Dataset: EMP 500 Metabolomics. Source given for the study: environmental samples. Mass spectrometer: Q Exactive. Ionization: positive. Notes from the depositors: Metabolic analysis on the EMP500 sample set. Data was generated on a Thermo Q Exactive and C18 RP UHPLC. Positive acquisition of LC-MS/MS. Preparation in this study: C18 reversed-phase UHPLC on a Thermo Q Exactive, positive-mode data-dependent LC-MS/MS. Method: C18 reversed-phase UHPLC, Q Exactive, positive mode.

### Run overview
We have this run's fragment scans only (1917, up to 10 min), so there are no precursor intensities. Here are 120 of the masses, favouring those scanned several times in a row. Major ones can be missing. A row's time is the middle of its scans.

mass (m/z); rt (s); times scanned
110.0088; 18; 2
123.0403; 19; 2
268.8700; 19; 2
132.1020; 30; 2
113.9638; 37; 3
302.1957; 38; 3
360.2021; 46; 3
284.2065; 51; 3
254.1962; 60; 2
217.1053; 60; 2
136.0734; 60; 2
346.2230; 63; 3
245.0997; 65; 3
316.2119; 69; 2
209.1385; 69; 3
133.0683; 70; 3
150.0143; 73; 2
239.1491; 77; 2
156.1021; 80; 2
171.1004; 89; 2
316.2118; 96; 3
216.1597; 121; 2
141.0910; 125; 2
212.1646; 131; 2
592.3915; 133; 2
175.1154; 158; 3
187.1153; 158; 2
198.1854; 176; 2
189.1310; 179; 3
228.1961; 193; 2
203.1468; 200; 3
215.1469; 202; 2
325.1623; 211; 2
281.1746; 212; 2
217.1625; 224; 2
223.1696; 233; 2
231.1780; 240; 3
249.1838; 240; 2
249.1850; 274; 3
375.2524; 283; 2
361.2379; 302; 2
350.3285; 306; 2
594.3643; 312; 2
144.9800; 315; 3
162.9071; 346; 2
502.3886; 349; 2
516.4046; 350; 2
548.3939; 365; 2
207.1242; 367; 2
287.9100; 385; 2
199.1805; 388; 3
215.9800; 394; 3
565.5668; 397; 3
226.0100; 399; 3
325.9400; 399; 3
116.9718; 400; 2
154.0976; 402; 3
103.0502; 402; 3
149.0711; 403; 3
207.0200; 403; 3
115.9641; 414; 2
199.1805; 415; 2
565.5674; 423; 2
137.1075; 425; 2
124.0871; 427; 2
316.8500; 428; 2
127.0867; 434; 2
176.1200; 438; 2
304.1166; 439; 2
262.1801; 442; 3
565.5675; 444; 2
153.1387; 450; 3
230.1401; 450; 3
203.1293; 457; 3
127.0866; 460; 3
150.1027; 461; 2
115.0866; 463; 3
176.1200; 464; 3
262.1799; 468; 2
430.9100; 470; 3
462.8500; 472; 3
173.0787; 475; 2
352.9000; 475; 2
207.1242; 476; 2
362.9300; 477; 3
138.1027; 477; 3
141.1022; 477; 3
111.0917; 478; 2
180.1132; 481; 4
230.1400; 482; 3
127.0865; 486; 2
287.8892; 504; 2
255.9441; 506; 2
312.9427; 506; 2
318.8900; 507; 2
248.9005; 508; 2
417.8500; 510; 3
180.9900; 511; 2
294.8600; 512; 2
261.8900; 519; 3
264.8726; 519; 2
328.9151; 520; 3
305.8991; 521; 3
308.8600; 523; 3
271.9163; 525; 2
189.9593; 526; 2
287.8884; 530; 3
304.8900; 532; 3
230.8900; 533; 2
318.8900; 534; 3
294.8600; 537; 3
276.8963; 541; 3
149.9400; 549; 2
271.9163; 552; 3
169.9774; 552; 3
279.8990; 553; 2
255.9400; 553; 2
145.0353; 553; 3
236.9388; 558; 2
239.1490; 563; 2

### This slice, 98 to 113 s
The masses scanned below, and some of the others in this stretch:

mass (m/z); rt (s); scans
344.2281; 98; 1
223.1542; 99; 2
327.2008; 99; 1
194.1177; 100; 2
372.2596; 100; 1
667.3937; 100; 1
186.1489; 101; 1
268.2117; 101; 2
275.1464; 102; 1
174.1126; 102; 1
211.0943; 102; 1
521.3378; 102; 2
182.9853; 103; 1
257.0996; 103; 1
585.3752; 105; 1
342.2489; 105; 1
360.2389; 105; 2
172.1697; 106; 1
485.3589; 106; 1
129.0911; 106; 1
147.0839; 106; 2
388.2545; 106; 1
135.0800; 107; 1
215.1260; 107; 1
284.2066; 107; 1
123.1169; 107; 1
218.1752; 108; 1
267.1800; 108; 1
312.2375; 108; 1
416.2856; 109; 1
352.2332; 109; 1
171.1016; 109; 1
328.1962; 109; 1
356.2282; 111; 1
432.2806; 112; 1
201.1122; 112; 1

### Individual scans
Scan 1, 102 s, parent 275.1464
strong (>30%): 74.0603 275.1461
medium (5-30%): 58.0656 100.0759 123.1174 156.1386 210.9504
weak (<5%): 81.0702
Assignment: Tentative composition C11H24NaO6+. Another ion of the same compound would help confirm this.

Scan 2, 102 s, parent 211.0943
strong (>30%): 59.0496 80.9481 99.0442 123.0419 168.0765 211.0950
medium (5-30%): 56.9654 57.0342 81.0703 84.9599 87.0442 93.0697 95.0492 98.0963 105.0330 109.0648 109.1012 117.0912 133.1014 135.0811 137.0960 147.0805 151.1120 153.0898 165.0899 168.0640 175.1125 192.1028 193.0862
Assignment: Likely formula C9H16O4 ([M+Na]+, ion C9H16NaO4+). Estimated probability 0.75.
Peaks:
57.0342: C3H5O+ (C6H11NaO3 lost)
59.0496: C3H7O+ (C6H9NaO3 lost)
81.0703: C6H9+ (C3H7NaO4 lost)
87.0442: C4H7O2+ (C5H9NaO2 lost)
93.0697: C7H9+
95.0492: C6H7O+
99.0442: C5H7O2+ (C4H9NaO2 lost)
105.0330: C7H5O+
109.0648: C7H9O+
109.1012: C8H13+ (CH3NaO4 lost)
117.0912: C6H13O2+ (C3H3NaO2 lost)
123.0419: C5H8NaO2+ (C4H8O2 lost)
135.0811: C9H11O+
137.0960: C9H13O+
211.0950: precursor

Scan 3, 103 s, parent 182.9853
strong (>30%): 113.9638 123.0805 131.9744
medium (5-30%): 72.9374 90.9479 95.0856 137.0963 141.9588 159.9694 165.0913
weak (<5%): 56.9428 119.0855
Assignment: Reads as inorganic or metal-containing ion. Estimated probability 0.80.

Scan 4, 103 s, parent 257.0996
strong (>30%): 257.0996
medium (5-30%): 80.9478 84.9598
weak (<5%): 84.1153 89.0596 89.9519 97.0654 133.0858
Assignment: Tentative composition C10H18NaO6+. Another ion of the same compound would help confirm this.

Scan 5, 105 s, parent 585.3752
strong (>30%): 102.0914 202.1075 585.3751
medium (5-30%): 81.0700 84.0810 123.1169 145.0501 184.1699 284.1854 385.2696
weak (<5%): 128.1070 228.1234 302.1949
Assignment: Tentative composition C30H53N2O9+. Estimated probability 0.69.
Chance of each structure for C30H52N2O9 [M+H]+:
CC1(C)CC(OC(=O)CCC(=O)OC2CC(C)(C)N(CCOC(=O)CCC(=O)O)C(C)(C)C2)CC(C)(C)N1CCO (in silico), p=10%
other, p=90%
Peaks:
81.0700: C6H9+
84.0810: C5H10N+
102.0914: C5H12NO+
123.1169: C9H15+
128.1070: C7H14NO+
145.0501: C6H9O4+
184.1699: C11H22NO+
202.1075: C9H16NO4+
284.1854: C15H26NO4+
302.1949: C15H28NO5+
385.2696: C20H37N2O5+
585.3751: precursor

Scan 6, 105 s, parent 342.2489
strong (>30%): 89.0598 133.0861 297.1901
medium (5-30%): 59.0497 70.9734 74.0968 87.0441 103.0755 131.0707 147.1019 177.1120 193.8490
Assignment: Likely formula C15H32O7 ([M+NH4]+, ion C15H36NO7+). Estimated probability 0.78.
Peaks:
59.0497: C3H7O+
87.0441: C4H7O2+
89.0598: C4H9O2+
103.0755: C5H11O2+
131.0707: C6H11O3+
133.0861: C6H13O3+
147.1019: C7H15O3+
177.1120: C8H17O4+
297.1901: C13H29O7+ (C2H7N lost)

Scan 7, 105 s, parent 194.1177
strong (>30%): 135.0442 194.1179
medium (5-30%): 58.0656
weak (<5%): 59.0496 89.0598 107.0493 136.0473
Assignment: Likely formula C11H16NO2 ([M]+, ion C11H16NO2+). Estimated probability 0.87.
Chance of each structure for C11H16NO2 [M]+:
(4-carboxyphenyl)methyl-trimethylazanium, C[N+](C)(C)Cc1ccc(C(=O)O)cc1, p=57%
(3-carboxyphenyl)methyl-trimethylazanium, C[N+](C)(C)Cc1cccc(C(=O)O)c1, p=6%
other, p=37%
Peaks:
58.0656: C3H8N+ (C8H8O2 lost)
59.0496: C3H7O+ (C8H9NO lost)
107.0493: C7H7O+ (C4H9NO lost)
135.0442: C8H7O2+ (C3H9N lost)
194.1179: precursor

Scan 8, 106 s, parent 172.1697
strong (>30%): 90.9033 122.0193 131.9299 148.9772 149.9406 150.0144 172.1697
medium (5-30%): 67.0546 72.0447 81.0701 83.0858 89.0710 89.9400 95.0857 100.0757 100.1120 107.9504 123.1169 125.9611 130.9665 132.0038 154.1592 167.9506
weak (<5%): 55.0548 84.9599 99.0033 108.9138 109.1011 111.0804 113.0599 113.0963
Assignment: Likely formula C10H21NO ([M+H]+, ion C10H22NO+). Much of the strong signal is not assigned to this ion.

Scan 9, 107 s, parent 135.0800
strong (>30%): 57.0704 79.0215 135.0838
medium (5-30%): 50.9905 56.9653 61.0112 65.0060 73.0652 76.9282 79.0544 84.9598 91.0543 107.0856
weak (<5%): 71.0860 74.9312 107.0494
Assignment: Ion formula C9H11O+; adduct and structure open. A better scan would help confirm this. Much of the strong signal is not assigned to this ion.

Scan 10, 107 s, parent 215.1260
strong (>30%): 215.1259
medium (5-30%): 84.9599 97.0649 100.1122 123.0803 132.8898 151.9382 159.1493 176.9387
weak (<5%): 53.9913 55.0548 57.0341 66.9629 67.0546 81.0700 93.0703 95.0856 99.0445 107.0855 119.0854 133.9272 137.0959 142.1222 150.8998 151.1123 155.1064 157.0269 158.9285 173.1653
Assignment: Fragments with one fitting formula: 107.0855 C8H11+, 95.0856 C7H11+, 81.0700 C6H9+.

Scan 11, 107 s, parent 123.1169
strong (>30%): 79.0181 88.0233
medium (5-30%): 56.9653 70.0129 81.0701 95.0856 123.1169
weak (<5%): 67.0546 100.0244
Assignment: Tentative composition C9H15+. Much of the strong signal is not assigned to this ion.

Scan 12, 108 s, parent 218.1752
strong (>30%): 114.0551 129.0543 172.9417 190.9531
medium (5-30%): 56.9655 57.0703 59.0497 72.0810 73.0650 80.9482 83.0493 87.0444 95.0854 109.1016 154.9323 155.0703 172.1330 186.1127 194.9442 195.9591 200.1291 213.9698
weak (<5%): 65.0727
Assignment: Tentative composition C11H24NO3+. Much of the strong signal is not assigned to this ion.

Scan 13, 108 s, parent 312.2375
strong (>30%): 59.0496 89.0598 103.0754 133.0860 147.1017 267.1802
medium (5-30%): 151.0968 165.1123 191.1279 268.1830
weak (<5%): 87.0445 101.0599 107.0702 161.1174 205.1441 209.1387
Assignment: Tentative composition C14H34NO6+. The call may need more than this one scan. Estimated probability 0.54.
Peaks:
59.0496: C3H7O+
89.0598: C4H9O2+
103.0754: C5H11O2+
133.0860: C6H13O3+
147.1017: C7H15O3+
151.0968: C6H15O4+ (C8H19NO2 lost)
165.1123: C7H17O4+ (C7H17NO2 lost)
209.1387: C9H21O5+ (C5H13NO lost)
267.1802: C12H27O6+ (C2H7N lost)

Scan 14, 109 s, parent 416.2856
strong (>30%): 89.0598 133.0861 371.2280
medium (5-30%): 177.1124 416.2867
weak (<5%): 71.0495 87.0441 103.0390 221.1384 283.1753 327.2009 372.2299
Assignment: Likely formula C18H38O9 ([M+NH4]+, ion C18H42NO9+). Estimated probability 0.84. Likely class: Organooxygen compounds.
Chance of each structure for C18H38O9 [M+NH4]+:
3,6,9,12,15,18,21,24-octaoxahexacosan-1-ol, CCOCCOCCOCCOCCOCCOCCOCCOCCO, p=41%
other, p=59%
Peaks:
87.0441: C4H7O2+
89.0598: C4H9O2+
133.0861: C6H13O3+
177.1124: C8H17O4+
221.1384: C10H21O5+
283.1753: C12H27O7+ (C6H15NO2 lost)
327.2009: C14H31O8+ (C4H11NO lost)
371.2280: C16H35O9+ (C2H7N lost)
416.2867: precursor

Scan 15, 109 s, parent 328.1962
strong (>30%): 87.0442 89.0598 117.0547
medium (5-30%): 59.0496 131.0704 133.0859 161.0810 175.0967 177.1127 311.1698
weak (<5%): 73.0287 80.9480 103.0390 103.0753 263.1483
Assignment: [M+NH4]+ of C13H26O8, probably COC(=O)COCCOCCOCCOCCOCCO. Estimated probability 0.71. Likely class: Carboxylic acids and derivatives.
Chance of each structure for C13H26O8 [M+NH4]+:
COC(=O)COCCOCCOCCOCCOCCO, p=71%
other, p=29%
Peaks:
59.0496: C3H7O+
87.0442: C4H7O2+
89.0598: C4H9O2+ from *CCOCCO
103.0753: C5H11O2+
117.0547: C5H9O3+
131.0704: C6H11O3+
133.0859: C6H13O3+ from *CCOCCOCCO
161.0810: C7H13O4+
175.0967: C8H15O4+
177.1127: C8H17O4+ from *CCOCCOCCOCCO
263.1483: C12H23O6+
311.1698: C13H27O8+ (NH3 lost)

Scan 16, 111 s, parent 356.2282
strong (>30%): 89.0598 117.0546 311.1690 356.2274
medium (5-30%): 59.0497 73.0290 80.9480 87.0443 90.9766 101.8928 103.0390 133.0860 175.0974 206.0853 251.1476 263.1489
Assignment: Tentative composition C15H34NO8+. Estimated probability 0.77.
Chance of each structure for C15H30O8 [M+NH4]+:
CCOCCOCCOCCOCCOCCOCC(=O)OC, p=26%
CCOC(=O)CCOCCOCCOCCOCCOCCO, p=7%
other, p=67%
Peaks:
59.0497: C3H7O+
73.0290: C3H5O2+
87.0443: C4H7O2+
89.0598: C4H9O2+
103.0390: C4H7O3+
117.0546: C5H9O3+
133.0860: C6H13O3+
175.0974: C8H15O4+
263.1489: C12H23O6+
311.1690: C13H27O8+ (C2H7N lost)
356.2274: precursor

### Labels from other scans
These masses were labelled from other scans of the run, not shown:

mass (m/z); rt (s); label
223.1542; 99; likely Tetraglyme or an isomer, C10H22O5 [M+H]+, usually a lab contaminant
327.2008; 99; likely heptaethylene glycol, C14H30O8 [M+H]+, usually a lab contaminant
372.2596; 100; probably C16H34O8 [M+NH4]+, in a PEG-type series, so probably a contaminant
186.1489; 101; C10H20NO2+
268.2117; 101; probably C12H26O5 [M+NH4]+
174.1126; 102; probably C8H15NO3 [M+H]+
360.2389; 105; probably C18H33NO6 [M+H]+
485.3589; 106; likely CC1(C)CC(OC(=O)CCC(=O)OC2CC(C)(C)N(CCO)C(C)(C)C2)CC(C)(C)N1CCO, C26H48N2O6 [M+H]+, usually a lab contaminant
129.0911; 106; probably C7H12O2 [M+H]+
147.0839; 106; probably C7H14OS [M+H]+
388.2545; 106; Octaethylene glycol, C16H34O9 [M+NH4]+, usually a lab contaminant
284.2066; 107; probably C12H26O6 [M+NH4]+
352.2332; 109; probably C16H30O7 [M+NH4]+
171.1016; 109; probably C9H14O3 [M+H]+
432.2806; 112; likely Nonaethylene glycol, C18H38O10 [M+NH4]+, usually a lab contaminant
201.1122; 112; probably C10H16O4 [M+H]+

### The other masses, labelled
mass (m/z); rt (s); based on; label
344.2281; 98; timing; probably [M+NH4]+ of the molecule that gives 327.2008 (likely heptaethylene glycol), usually a lab contaminant
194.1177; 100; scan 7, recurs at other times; probably C11H16NO2 [M]+ (perhaps background, or a peak's tail)
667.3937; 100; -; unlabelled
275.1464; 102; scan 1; tentatively C11H24NaO6+
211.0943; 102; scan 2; probably C9H16O4 [M+Na]+
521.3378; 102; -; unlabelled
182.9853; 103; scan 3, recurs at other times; probably an inorganic or metal-containing ion (perhaps background, or a peak's tail)
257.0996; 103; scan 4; tentatively C10H18NaO6+
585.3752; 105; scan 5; tentatively C30H53N2O9+
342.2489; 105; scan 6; probably C15H32O7 [M+NH4]+
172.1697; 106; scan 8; probably C10H21NO [M+H]+ (the spectrum may be mixed)
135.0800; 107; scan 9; probably C9H11O+ (the spectrum may be mixed)
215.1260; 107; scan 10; unlabelled
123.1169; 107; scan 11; tentatively C9H15+ (the spectrum may be mixed)
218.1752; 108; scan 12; tentatively C11H24NO3+ (the spectrum may be mixed)
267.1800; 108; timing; probably [M+H]+ of the molecule that gives 284.2066 (C12H26O6)
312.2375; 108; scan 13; tentatively C14H34NO6+
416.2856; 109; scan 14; probably C18H38O9 [M+NH4]+, in a PEG-type series, so probably a contaminant
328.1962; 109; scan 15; likely COC(=O)COCCOCCOCCOCCOCCO, C13H26O8 [M+NH4]+, usually a lab contaminant
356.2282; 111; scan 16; tentatively C15H34NO8+

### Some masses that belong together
- At 99 s, 2 masses probably come from one molecule, likely heptaethylene glycol (C14H30O8), usually a lab contaminant: 327.2008 [M+H]+ and 344.2281 [M+NH4]+.
- At 107 s, 2 masses probably come from one molecule, C12H26O6: 284.2066 [M+NH4]+ and 267.1800 [M+H]+.